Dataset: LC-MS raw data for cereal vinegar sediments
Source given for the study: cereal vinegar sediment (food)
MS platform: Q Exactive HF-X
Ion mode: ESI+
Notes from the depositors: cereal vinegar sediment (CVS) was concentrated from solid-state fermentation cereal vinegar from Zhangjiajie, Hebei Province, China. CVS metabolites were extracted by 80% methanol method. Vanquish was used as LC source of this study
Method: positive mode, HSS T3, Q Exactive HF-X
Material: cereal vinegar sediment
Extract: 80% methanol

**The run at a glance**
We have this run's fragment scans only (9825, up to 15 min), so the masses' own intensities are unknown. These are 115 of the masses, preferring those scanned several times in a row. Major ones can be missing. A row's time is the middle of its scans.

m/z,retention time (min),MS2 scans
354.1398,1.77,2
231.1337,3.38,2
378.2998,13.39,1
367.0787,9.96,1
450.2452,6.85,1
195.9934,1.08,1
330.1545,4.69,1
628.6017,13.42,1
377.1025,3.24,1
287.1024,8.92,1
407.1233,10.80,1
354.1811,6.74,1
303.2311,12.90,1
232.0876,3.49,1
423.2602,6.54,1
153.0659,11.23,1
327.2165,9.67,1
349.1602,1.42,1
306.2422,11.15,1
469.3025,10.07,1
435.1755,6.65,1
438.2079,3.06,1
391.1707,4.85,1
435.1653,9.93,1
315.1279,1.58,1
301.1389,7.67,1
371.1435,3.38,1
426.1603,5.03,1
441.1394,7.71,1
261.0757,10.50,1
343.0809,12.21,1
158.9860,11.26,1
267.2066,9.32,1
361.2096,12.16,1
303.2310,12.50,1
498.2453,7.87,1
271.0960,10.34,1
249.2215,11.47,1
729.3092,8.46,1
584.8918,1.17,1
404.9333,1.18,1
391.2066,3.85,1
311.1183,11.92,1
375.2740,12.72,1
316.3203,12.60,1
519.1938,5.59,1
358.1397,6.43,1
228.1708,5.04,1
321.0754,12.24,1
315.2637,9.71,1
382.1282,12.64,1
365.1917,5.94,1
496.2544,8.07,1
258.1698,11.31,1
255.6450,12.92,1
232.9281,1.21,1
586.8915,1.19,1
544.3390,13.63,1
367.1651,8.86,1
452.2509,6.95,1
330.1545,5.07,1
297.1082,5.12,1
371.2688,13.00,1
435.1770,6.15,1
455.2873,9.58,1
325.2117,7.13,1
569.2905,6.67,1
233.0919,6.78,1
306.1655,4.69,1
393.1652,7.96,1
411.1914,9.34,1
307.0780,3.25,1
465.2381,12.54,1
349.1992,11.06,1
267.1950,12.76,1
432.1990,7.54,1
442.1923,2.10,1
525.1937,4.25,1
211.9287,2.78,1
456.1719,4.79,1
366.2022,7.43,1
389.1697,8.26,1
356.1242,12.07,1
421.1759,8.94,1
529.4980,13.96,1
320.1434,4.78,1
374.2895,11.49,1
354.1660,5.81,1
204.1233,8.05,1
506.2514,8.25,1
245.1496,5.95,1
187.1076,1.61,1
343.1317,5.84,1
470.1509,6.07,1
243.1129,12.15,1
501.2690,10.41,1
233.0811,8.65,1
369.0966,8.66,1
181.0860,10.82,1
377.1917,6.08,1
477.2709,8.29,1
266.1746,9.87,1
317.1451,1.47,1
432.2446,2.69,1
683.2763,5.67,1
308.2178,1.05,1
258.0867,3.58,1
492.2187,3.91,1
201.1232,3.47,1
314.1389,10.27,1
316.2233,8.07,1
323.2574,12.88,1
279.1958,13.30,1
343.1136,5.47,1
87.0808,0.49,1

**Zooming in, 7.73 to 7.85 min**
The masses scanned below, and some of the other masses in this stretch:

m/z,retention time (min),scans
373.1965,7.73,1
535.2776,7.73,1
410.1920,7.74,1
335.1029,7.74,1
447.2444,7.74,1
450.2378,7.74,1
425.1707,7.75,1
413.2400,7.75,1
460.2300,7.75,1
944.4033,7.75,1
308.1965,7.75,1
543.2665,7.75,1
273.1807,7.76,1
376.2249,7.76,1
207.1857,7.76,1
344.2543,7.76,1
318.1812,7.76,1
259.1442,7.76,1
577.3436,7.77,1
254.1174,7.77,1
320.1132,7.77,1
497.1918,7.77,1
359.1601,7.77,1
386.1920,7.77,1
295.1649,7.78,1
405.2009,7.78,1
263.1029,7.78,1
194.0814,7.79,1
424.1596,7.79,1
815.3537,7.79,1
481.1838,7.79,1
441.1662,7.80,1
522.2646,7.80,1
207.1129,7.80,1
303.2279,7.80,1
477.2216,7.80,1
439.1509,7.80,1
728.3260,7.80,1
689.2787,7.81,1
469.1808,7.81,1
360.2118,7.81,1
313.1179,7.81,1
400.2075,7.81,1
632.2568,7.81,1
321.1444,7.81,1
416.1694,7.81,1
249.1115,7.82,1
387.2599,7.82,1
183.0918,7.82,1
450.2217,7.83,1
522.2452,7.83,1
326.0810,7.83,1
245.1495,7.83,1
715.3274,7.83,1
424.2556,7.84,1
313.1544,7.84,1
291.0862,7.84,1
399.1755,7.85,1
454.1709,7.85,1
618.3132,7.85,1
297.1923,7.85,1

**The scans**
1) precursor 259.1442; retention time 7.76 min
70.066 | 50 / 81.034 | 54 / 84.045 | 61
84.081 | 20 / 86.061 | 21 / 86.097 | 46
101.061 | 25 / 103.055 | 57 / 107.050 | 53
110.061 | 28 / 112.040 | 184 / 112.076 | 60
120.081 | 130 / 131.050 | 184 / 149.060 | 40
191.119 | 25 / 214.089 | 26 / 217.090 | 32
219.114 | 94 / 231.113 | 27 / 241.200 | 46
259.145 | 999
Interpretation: Best ion formula, uncertain: C15H19N2O2+. Possibly formed in the source. Confidence 0.55.
Fragment ions:
- m/z 259.145 C15H19N2O2+ precursor
- m/z 231.113 C13H15N2O2+
- m/z 219.114 C12H15N2O2+
- m/z 191.119 C11H15N2O+
- m/z 149.060 C9H9O2+
- m/z 131.050 C9H7O+
- m/z 120.081 C8H10N+
- m/z 112.076 C6H10NO+
- m/z 112.040 C5H6NO2+
- m/z 110.061 C6H8NO+
- m/z 107.050 C7H7O+
- m/z 103.055 C8H7+
- m/z 101.061 C5H9O2+
- m/z 86.097 C5H12N+
- m/z 86.061 C4H8NO+
- m/z 84.081 C5H10N+
- m/z 84.045 C4H6NO+
- m/z 81.034 C5H5O+
- m/z 70.066 C4H8N+

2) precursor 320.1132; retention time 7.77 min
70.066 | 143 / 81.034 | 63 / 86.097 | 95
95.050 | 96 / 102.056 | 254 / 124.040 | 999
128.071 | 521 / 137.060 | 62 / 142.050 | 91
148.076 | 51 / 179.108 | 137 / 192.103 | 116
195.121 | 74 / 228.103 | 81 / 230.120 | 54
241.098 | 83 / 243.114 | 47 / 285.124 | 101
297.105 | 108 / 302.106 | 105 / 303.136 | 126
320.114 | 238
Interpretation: Best ion formula, uncertain: C16H18NO6+. Confidence 0.87.
Fragment ions:
- m/z 320.114 C16H18NO6+ precursor
- m/z 228.103 C14H14NO2+
- m/z 192.103 C11H14NO2+
- m/z 179.108 C11H15O2+
- m/z 148.076 C9H10NO+
- m/z 142.050 C6H8NO3+
- m/z 137.060 C8H9O2+
- m/z 128.071 C6H10NO2+
- m/z 124.040 C6H6NO2+
- m/z 102.056 C4H8NO2+
- m/z 95.050 C6H7O+
- m/z 86.097 C5H12N+
- m/z 81.034 C5H5O+
- m/z 70.066 C4H8N+

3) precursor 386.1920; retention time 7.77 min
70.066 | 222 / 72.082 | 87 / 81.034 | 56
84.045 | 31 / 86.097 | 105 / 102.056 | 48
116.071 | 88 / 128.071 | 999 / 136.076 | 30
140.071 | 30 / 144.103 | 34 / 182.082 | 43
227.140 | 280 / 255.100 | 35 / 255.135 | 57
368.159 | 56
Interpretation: Likely formula C17H27N3O7 ([M+H]+, ion C17H28N3O7+). Confidence 0.90.
Fragment ions:
- m/z 255.135 C12H19N2O4+
- m/z 227.140 C11H19N2O3+
- m/z 182.082 C9H12NO3+
- m/z 128.071 C6H10NO2+
- m/z 116.071 C5H10NO2+
- m/z 102.056 C4H8NO2+
- m/z 86.097 C5H12N+
- m/z 81.034 C5H5O+
- m/z 72.082 C4H10N+
- m/z 70.066 C4H8N+

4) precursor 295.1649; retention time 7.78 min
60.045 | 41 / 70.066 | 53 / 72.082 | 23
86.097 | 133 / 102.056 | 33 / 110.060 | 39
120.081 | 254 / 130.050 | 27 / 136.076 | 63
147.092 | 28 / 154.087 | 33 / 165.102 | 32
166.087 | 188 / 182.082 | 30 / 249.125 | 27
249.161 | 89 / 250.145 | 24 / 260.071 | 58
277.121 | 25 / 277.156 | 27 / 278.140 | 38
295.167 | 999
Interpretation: Likely formula C15H22N2O4 ([M+H]+, ion C15H23N2O4+). Confidence 0.94. Likely class: Carboxylic acids and derivatives.
Fragment ions:
- m/z 295.167 C15H23N2O4+ precursor
- m/z 278.140 C15H20NO4+
- m/z 277.156 C15H21N2O3+
- m/z 250.145 C14H20NO3+
- m/z 249.161 C14H21N2O2+
- m/z 249.125 C13H17N2O3+
- m/z 182.082 C9H12NO3+
- m/z 166.087 C9H12NO2+
- m/z 165.102 C9H13N2O+
- m/z 154.087 C8H12NO2+
- m/z 147.092 C9H11N2+
- m/z 136.076 C8H10NO+
- m/z 130.050 C5H8NO3+
- m/z 120.081 C8H10N+
- m/z 110.060 C6H8NO+
- m/z 102.056 C4H8NO2+
- m/z 86.097 C5H12N+
- m/z 72.082 C4H10N+
- m/z 70.066 C4H8N+
- m/z 60.045 C2H6NO+

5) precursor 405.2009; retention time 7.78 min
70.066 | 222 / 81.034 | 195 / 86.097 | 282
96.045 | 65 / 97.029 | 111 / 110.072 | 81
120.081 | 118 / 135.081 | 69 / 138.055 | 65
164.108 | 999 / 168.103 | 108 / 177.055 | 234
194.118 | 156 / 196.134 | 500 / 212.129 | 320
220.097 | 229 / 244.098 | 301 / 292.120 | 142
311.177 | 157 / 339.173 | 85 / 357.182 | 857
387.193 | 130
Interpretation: Composition C21H29N2O6+; not identified further. Confidence 0.98.
Fragment ions:
- m/z 387.193 C21H27N2O5+
- m/z 357.182 C20H25N2O4+
- m/z 339.173 C20H23N2O3+
- m/z 311.177 C19H23N2O2+
- m/z 292.120 C15H18NO5+
- m/z 244.098 C14H14NO3+
- m/z 220.097 C12H14NO3+
- m/z 212.129 C11H18NO3+
- m/z 196.134 C11H18NO2+
- m/z 194.118 C11H16NO2+
- m/z 177.055 C10H9O3+
- m/z 168.103 C9H14NO2+
- m/z 164.108 C10H14NO+
- m/z 138.055 C7H8NO2+
- m/z 135.081 C9H11O+
- m/z 120.081 C8H10N+
- m/z 97.029 C5H5O2+
- m/z 96.045 C5H6NO+
- m/z 86.097 C5H12N+
- m/z 81.034 C5H5O+
- m/z 70.066 C4H8N+

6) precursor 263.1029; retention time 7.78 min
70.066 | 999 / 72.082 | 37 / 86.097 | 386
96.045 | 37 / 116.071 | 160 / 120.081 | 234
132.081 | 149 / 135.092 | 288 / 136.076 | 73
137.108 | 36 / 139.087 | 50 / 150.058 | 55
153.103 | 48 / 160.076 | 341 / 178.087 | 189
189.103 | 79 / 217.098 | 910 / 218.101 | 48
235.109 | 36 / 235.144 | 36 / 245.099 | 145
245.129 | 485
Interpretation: Best ion formula, uncertain: C13H15N2O4+. Confidence 0.81.
Fragment ions:
- m/z 217.098 C12H13N2O2+
- m/z 189.103 C11H13N2O+
- m/z 178.087 C10H12NO2+
- m/z 160.076 C10H10NO+
- m/z 139.087 C7H11N2O+
- m/z 136.076 C8H10NO+
- m/z 135.092 C8H11N2+
- m/z 132.081 C9H10N+
- m/z 120.081 C8H10N+
- m/z 116.071 C5H10NO2+
- m/z 70.066 C4H8N+

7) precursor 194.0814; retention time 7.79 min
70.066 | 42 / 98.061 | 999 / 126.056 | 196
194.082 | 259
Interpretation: Best ion formula, uncertain: C10H12NO3+. Confidence 0.71.
Fragment ions:
- m/z 194.082 C10H12NO3+ precursor
- m/z 126.056 C6H8NO2+
- m/z 98.061 C5H8NO+
- m/z 70.066 C4H8N+

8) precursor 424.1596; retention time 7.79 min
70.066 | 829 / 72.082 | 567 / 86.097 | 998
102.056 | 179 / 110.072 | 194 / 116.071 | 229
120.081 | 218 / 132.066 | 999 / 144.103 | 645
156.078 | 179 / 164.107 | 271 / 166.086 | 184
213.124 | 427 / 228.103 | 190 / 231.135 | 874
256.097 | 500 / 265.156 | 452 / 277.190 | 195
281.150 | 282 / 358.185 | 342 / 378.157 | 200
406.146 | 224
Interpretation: Neutral losses: CH2O2 to 378.157. Fragments with one fitting formula: 156.078 C6H10N3O2+, 144.103 C7H14NO2+, 132.066 C5H10NO3+, 120.081 C8H10N+, 116.071 C5H10NO2+, 110.072 C5H8N3+, 102.056 C4H8NO2+, 86.097 C5H12N+, 72.082 C4H10N+, 70.066 C4H8N+.

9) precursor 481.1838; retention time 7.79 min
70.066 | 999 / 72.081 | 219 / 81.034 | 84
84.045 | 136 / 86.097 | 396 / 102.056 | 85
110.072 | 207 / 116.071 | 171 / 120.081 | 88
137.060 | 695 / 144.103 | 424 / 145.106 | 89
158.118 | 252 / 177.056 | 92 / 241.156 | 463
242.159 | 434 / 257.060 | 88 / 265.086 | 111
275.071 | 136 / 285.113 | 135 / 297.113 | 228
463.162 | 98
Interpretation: Fragments with one fitting formula: 158.118 C8H16NO2+, 144.103 C7H14NO2+, 120.081 C8H10N+, 116.071 C5H10NO2+, 110.072 C5H8N3+, 102.056 C4H8NO2+, 86.097 C5H12N+, 84.045 C4H6NO+, 81.034 C5H5O+, 72.081 C4H10N+, 70.066 C4H8N+.

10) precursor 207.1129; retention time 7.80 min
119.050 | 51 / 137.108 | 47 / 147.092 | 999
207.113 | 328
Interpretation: Composition C11H15N2O2+; not identified further. Confidence 0.99.
Fragment ions:
- m/z 207.113 C11H15N2O2+ precursor
- m/z 147.092 C9H11N2+
- m/z 137.108 C8H13N2+
- m/z 119.050 C8H7O+

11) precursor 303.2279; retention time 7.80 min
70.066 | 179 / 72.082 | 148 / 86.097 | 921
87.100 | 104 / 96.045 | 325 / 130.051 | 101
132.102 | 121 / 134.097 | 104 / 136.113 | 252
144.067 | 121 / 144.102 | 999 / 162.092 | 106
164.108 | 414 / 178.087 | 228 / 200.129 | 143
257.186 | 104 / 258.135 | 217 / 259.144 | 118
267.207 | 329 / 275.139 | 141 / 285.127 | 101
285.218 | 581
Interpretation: Best ion formula, uncertain: C15H31N2O4+. Confidence 0.55.
Fragment ions:
- m/z 285.218 C15H29N2O3+
- m/z 267.207 C15H27N2O2+
- m/z 200.129 C10H18NO3+
- m/z 164.108 C10H14NO+
- m/z 162.092 C10H12NO+
- m/z 144.102 C7H14NO2+
- m/z 144.067 C6H10NO3+
- m/z 136.113 C9H14N+
- m/z 134.097 C9H12N+
- m/z 132.102 C6H14NO2+
- m/z 130.051 C5H8NO3+
- m/z 96.045 C5H6NO+
- m/z 86.097 C5H12N+
- m/z 72.082 C4H10N+
- m/z 70.066 C4H8N+

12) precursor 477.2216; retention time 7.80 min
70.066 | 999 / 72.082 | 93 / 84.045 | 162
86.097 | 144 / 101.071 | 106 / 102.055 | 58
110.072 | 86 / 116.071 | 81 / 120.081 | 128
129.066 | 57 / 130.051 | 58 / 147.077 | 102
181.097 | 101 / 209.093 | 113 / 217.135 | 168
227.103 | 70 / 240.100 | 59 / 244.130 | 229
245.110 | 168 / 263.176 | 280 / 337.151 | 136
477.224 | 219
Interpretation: Best ion formula, uncertain: C22H34N2NaO8+. This ion alone may not settle the call. Confidence 0.77.
Fragment ions:
- m/z 477.224 C22H34N2NaO8+ precursor
- m/z 337.151 C15H24NNaO6+•
- m/z 263.176 C15H23N2O2+
- m/z 240.100 C13H15NNaO2+
- m/z 227.103 C10H15N2O4+
- m/z 217.135 C13H17N2O+
- m/z 209.093 C10H13N2O3+
- m/z 181.097 C9H13N2O2+
- m/z 147.077 C5H11N2O3+
- m/z 130.051 C5H8NO3+
- m/z 129.066 C5H9N2O2+
- m/z 120.081 C8H10N+
- m/z 116.071 C5H10NO2+
- m/z 102.055 C4H8NO2+
- m/z 101.071 C4H9N2O+
- m/z 86.097 C5H12N+
- m/z 84.045 C4H6NO+
- m/z 72.082 C4H10N+
- m/z 70.066 C4H8N+

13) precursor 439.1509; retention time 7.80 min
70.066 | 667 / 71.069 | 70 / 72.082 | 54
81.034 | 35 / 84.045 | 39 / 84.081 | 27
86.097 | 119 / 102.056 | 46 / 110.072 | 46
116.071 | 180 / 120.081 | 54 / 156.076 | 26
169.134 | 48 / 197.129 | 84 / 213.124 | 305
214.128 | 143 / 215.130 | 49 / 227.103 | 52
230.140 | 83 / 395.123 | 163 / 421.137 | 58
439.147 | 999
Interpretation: Fragments with one fitting formula: 120.081 C8H10N+, 116.071 C5H10NO2+, 110.072 C5H8N3+, 102.056 C4H8NO2+, 86.097 C5H12N+, 84.045 C4H6NO+, 81.034 C5H5O+, 72.082 C4H10N+, 70.066 C4H8N+. Tentative formulas, best first: C24H19N6O3+ 0.14.

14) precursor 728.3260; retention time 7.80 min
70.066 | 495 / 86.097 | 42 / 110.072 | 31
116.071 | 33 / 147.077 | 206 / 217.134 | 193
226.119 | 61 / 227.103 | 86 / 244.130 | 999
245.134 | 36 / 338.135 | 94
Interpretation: Best ion formula, uncertain: C34H46N7O11+. Confidence 0.76.
Fragment ions:
- m/z 244.130 C10H18N3O4+
- m/z 227.103 C10H15N2O4+
- m/z 226.119 C10H16N3O3+
- m/z 217.134 C13H17N2O+
- m/z 147.077 C5H11N2O3+
- m/z 86.097 C5H12N+
- m/z 70.066 C4H8N+

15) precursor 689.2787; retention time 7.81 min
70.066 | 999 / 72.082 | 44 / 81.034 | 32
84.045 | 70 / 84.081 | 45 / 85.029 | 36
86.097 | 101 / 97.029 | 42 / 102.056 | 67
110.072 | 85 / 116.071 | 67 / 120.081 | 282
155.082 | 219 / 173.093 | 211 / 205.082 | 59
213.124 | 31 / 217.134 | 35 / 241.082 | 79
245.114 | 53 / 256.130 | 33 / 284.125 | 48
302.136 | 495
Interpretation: Fragments with one fitting formula: 173.093 C7H13N2O3+, 155.082 C7H11N2O2+, 120.081 C8H10N+, 116.071 C5H10NO2+, 110.072 C5H8N3+, 102.056 C4H8NO2+, 86.097 C5H12N+, 84.045 C4H6NO+, 70.066 C4H8N+.

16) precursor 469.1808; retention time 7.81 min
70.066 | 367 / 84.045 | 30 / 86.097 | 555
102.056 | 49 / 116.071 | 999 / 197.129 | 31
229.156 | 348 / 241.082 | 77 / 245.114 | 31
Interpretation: Fragments with one fitting formula: 116.071 C5H10NO2+, 86.097 C5H12N+, 70.066 C4H8N+. Tentative formulas, best first: C21H29N2O10+ 0.28.

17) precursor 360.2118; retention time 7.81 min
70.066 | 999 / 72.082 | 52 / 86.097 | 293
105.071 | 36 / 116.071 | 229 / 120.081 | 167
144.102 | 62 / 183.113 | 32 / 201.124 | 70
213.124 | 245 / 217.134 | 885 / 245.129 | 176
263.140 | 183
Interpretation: Likely formula C16H29N3O6 ([M+H]+, ion C16H30N3O6+). Confidence 0.85.
Fragment ions:
- m/z 263.140 C14H19N2O3+
- m/z 245.129 C14H17N2O2+
- m/z 217.134 C13H17N2O+
- m/z 213.124 C10H17N2O3+
- m/z 201.124 C9H17N2O3+
- m/z 144.102 C7H14NO2+
- m/z 120.081 C8H10N+
- m/z 116.071 C5H10NO2+
- m/z 86.097 C5H12N+
- m/z 72.082 C4H10N+
- m/z 70.066 C4H8N+

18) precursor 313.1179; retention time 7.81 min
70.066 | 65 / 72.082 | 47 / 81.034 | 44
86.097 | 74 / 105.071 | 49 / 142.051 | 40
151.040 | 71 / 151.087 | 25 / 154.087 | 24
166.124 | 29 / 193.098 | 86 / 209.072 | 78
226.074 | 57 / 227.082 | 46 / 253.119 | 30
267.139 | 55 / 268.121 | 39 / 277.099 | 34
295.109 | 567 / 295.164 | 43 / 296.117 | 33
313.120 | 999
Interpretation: Best ion formula, uncertain: C17H17N2O4+. Confidence 0.82.
Fragment ions:
- m/z 313.120 C17H17N2O4+ precursor
- m/z 295.109 C17H15N2O3+
- m/z 277.099 C17H13N2O2+
- m/z 227.082 C13H11N2O2+
- m/z 226.074 C13H10N2O2+•
- m/z 209.072 C13H9N2O+
- m/z 193.098 C10H13N2O2+
- m/z 154.087 C8H12NO2+
- m/z 151.087 C8H11N2O+
- m/z 151.040 C8H7O3+
- m/z 142.051 C6H8NO3+
- m/z 105.071 C8H9+
- m/z 81.034 C5H5O+
- m/z 72.082 C4H10N+
- m/z 70.066 C4H8N+

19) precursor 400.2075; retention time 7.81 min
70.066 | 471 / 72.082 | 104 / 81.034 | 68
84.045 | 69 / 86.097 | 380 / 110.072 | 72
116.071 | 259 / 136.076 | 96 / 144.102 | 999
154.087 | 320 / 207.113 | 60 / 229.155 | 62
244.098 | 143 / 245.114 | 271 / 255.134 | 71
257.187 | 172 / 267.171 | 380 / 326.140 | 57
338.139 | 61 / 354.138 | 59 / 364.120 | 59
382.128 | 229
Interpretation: Fragments with one fitting formula: 154.087 C8H12NO2+, 144.102 C7H14NO2+, 136.076 C8H10NO+, 116.071 C5H10NO2+, 110.072 C5H8N3+, 86.097 C5H12N+, 84.045 C4H6NO+, 81.034 C5H5O+, 72.082 C4H10N+, 70.066 C4H8N+. Tentative formulas, best first: C18H30N3O7+ 0.38.

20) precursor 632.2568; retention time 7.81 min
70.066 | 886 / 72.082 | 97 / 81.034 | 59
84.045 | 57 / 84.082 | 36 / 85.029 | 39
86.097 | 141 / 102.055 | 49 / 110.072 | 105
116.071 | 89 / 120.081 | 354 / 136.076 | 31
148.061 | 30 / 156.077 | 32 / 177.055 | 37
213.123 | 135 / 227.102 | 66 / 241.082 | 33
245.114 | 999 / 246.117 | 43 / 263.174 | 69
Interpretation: Fragments with one fitting formula: 120.081 C8H10N+, 116.071 C5H10NO2+, 110.072 C5H8N3+, 86.097 C5H12N+, 84.045 C4H6NO+, 81.034 C5H5O+, 72.082 C4H10N+, 70.066 C4H8N+.

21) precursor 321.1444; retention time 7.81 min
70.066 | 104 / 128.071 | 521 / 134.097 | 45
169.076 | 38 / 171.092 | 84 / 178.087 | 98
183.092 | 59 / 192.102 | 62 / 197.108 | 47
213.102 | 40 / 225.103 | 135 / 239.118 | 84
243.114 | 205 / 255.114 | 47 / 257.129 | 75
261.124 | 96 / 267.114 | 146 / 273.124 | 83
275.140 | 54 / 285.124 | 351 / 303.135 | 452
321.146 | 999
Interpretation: Likely formula C16H20N2O5 ([M+H]+, ion C16H21N2O5+). Confidence 0.86.
Fragment ions:
- m/z 321.146 C16H21N2O5+ precursor
- m/z 303.135 C16H19N2O4+
- m/z 285.124 C16H17N2O3+
- m/z 275.140 C15H19N2O3+
- m/z 273.124 C15H17N2O3+
- m/z 267.114 C16H15N2O2+
- m/z 261.124 C14H17N2O3+
- m/z 257.129 C15H17N2O2+
- m/z 255.114 C15H15N2O2+
- m/z 243.114 C14H15N2O2+
- m/z 239.118 C15H15N2O+
- m/z 225.103 C14H13N2O+
- m/z 213.102 C13H13N2O+
- m/z 197.108 C13H13N2+
- m/z 192.102 C11H14NO2+
- m/z 183.092 C12H11N2+
- m/z 178.087 C10H12NO2+
- m/z 171.092 C11H11N2+
- m/z 169.076 C11H9N2+
- m/z 134.097 C9H12N+
- m/z 128.071 C6H10NO2+
- m/z 70.066 C4H8N+

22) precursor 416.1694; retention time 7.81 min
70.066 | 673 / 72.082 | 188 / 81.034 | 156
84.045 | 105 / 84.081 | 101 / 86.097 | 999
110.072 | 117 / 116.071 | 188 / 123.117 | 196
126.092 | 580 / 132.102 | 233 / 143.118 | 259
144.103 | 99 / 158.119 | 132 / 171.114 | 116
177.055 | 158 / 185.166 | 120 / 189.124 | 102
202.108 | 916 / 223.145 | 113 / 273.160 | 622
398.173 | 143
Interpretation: Fragments with one fitting formula: 171.114 C8H15N2O2+, 158.119 C8H16NO2+, 144.103 C7H14NO2+, 143.118 C7H15N2O+, 132.102 C6H14NO2+, 126.092 C7H12NO+, 123.117 C9H15+, 116.071 C5H10NO2+, 110.072 C5H8N3+, 86.097 C5H12N+, 84.081 C5H10N+, 84.045 C4H6NO+, 81.034 C5H5O+, 72.082 C4H10N+, 70.066 C4H8N+.

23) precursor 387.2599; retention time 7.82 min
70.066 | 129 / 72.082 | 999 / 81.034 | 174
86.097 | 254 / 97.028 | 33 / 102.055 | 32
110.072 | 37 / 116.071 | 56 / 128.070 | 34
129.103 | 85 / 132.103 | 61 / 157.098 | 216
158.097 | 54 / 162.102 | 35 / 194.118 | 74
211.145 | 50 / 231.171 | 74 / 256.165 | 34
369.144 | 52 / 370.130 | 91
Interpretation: Likely formula C18H34N4O5 ([M+H]+, ion C18H35N4O5+). Confidence 0.98.
Fragment ions:
- m/z 231.171 C11H23N2O3+
- m/z 211.145 C11H19N2O2+
- m/z 194.118 C11H16NO2+
- m/z 158.097 C11H12N+
- m/z 157.098 C7H13N2O2+
- m/z 132.103 C6H14NO2+
- m/z 129.103 C6H13N2O+
- m/z 116.071 C5H10NO2+
- m/z 86.097 C5H12N+
- m/z 81.034 C5H5O+
- m/z 72.082 C4H10N+
- m/z 70.066 C4H8N+

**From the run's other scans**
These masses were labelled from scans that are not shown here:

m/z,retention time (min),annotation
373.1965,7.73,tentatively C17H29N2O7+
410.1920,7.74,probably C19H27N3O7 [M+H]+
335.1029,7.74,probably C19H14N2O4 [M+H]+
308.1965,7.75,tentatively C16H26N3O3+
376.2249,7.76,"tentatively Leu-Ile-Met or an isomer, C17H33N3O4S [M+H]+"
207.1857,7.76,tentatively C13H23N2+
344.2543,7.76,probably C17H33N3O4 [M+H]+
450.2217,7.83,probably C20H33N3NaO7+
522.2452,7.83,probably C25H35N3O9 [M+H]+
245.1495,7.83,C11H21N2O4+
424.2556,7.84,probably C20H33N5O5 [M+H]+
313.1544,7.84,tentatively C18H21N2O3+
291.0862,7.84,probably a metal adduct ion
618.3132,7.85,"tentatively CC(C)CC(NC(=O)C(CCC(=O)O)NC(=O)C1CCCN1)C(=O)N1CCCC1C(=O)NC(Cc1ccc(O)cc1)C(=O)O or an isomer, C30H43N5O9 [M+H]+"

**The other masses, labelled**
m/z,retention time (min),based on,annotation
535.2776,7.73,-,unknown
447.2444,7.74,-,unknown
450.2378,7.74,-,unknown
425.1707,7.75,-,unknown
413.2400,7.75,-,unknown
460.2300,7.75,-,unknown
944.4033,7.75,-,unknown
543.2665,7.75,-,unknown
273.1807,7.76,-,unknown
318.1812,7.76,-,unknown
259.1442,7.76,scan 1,tentatively C15H19N2O2+
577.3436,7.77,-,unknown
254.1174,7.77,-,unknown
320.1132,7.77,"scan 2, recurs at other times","tentatively C16H18NO6+ (perhaps background, or a peak's tail)"
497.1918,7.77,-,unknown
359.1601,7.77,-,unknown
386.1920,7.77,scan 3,probably C17H27N3O7 [M+H]+
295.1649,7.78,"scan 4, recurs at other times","probably C15H22N2O4 [M+H]+ (perhaps background, or a peak's tail)"
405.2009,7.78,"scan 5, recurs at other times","C21H29N2O6+ (perhaps background, or a peak's tail)"
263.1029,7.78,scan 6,tentatively C13H15N2O4+
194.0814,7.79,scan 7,tentatively C10H12NO3+
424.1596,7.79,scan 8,unknown
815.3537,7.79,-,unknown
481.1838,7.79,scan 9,unknown
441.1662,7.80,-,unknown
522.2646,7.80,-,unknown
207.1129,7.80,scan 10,C11H15N2O2+
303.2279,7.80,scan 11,tentatively C15H31N2O4+
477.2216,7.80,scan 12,tentatively C22H34N2NaO8+
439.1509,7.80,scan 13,unknown
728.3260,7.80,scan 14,tentatively C34H46N7O11+
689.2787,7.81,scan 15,unknown
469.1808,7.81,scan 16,unknown
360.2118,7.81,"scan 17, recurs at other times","probably C16H29N3O6 [M+H]+ (perhaps background, or a peak's tail)"
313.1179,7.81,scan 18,tentatively C17H17N2O4+
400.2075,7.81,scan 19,unknown
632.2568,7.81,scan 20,unknown
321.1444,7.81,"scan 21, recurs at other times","probably C16H20N2O5 [M+H]+ (perhaps background, or a peak's tail)"
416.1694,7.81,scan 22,unknown
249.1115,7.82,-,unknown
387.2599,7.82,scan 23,probably C18H34N4O5 [M+H]+
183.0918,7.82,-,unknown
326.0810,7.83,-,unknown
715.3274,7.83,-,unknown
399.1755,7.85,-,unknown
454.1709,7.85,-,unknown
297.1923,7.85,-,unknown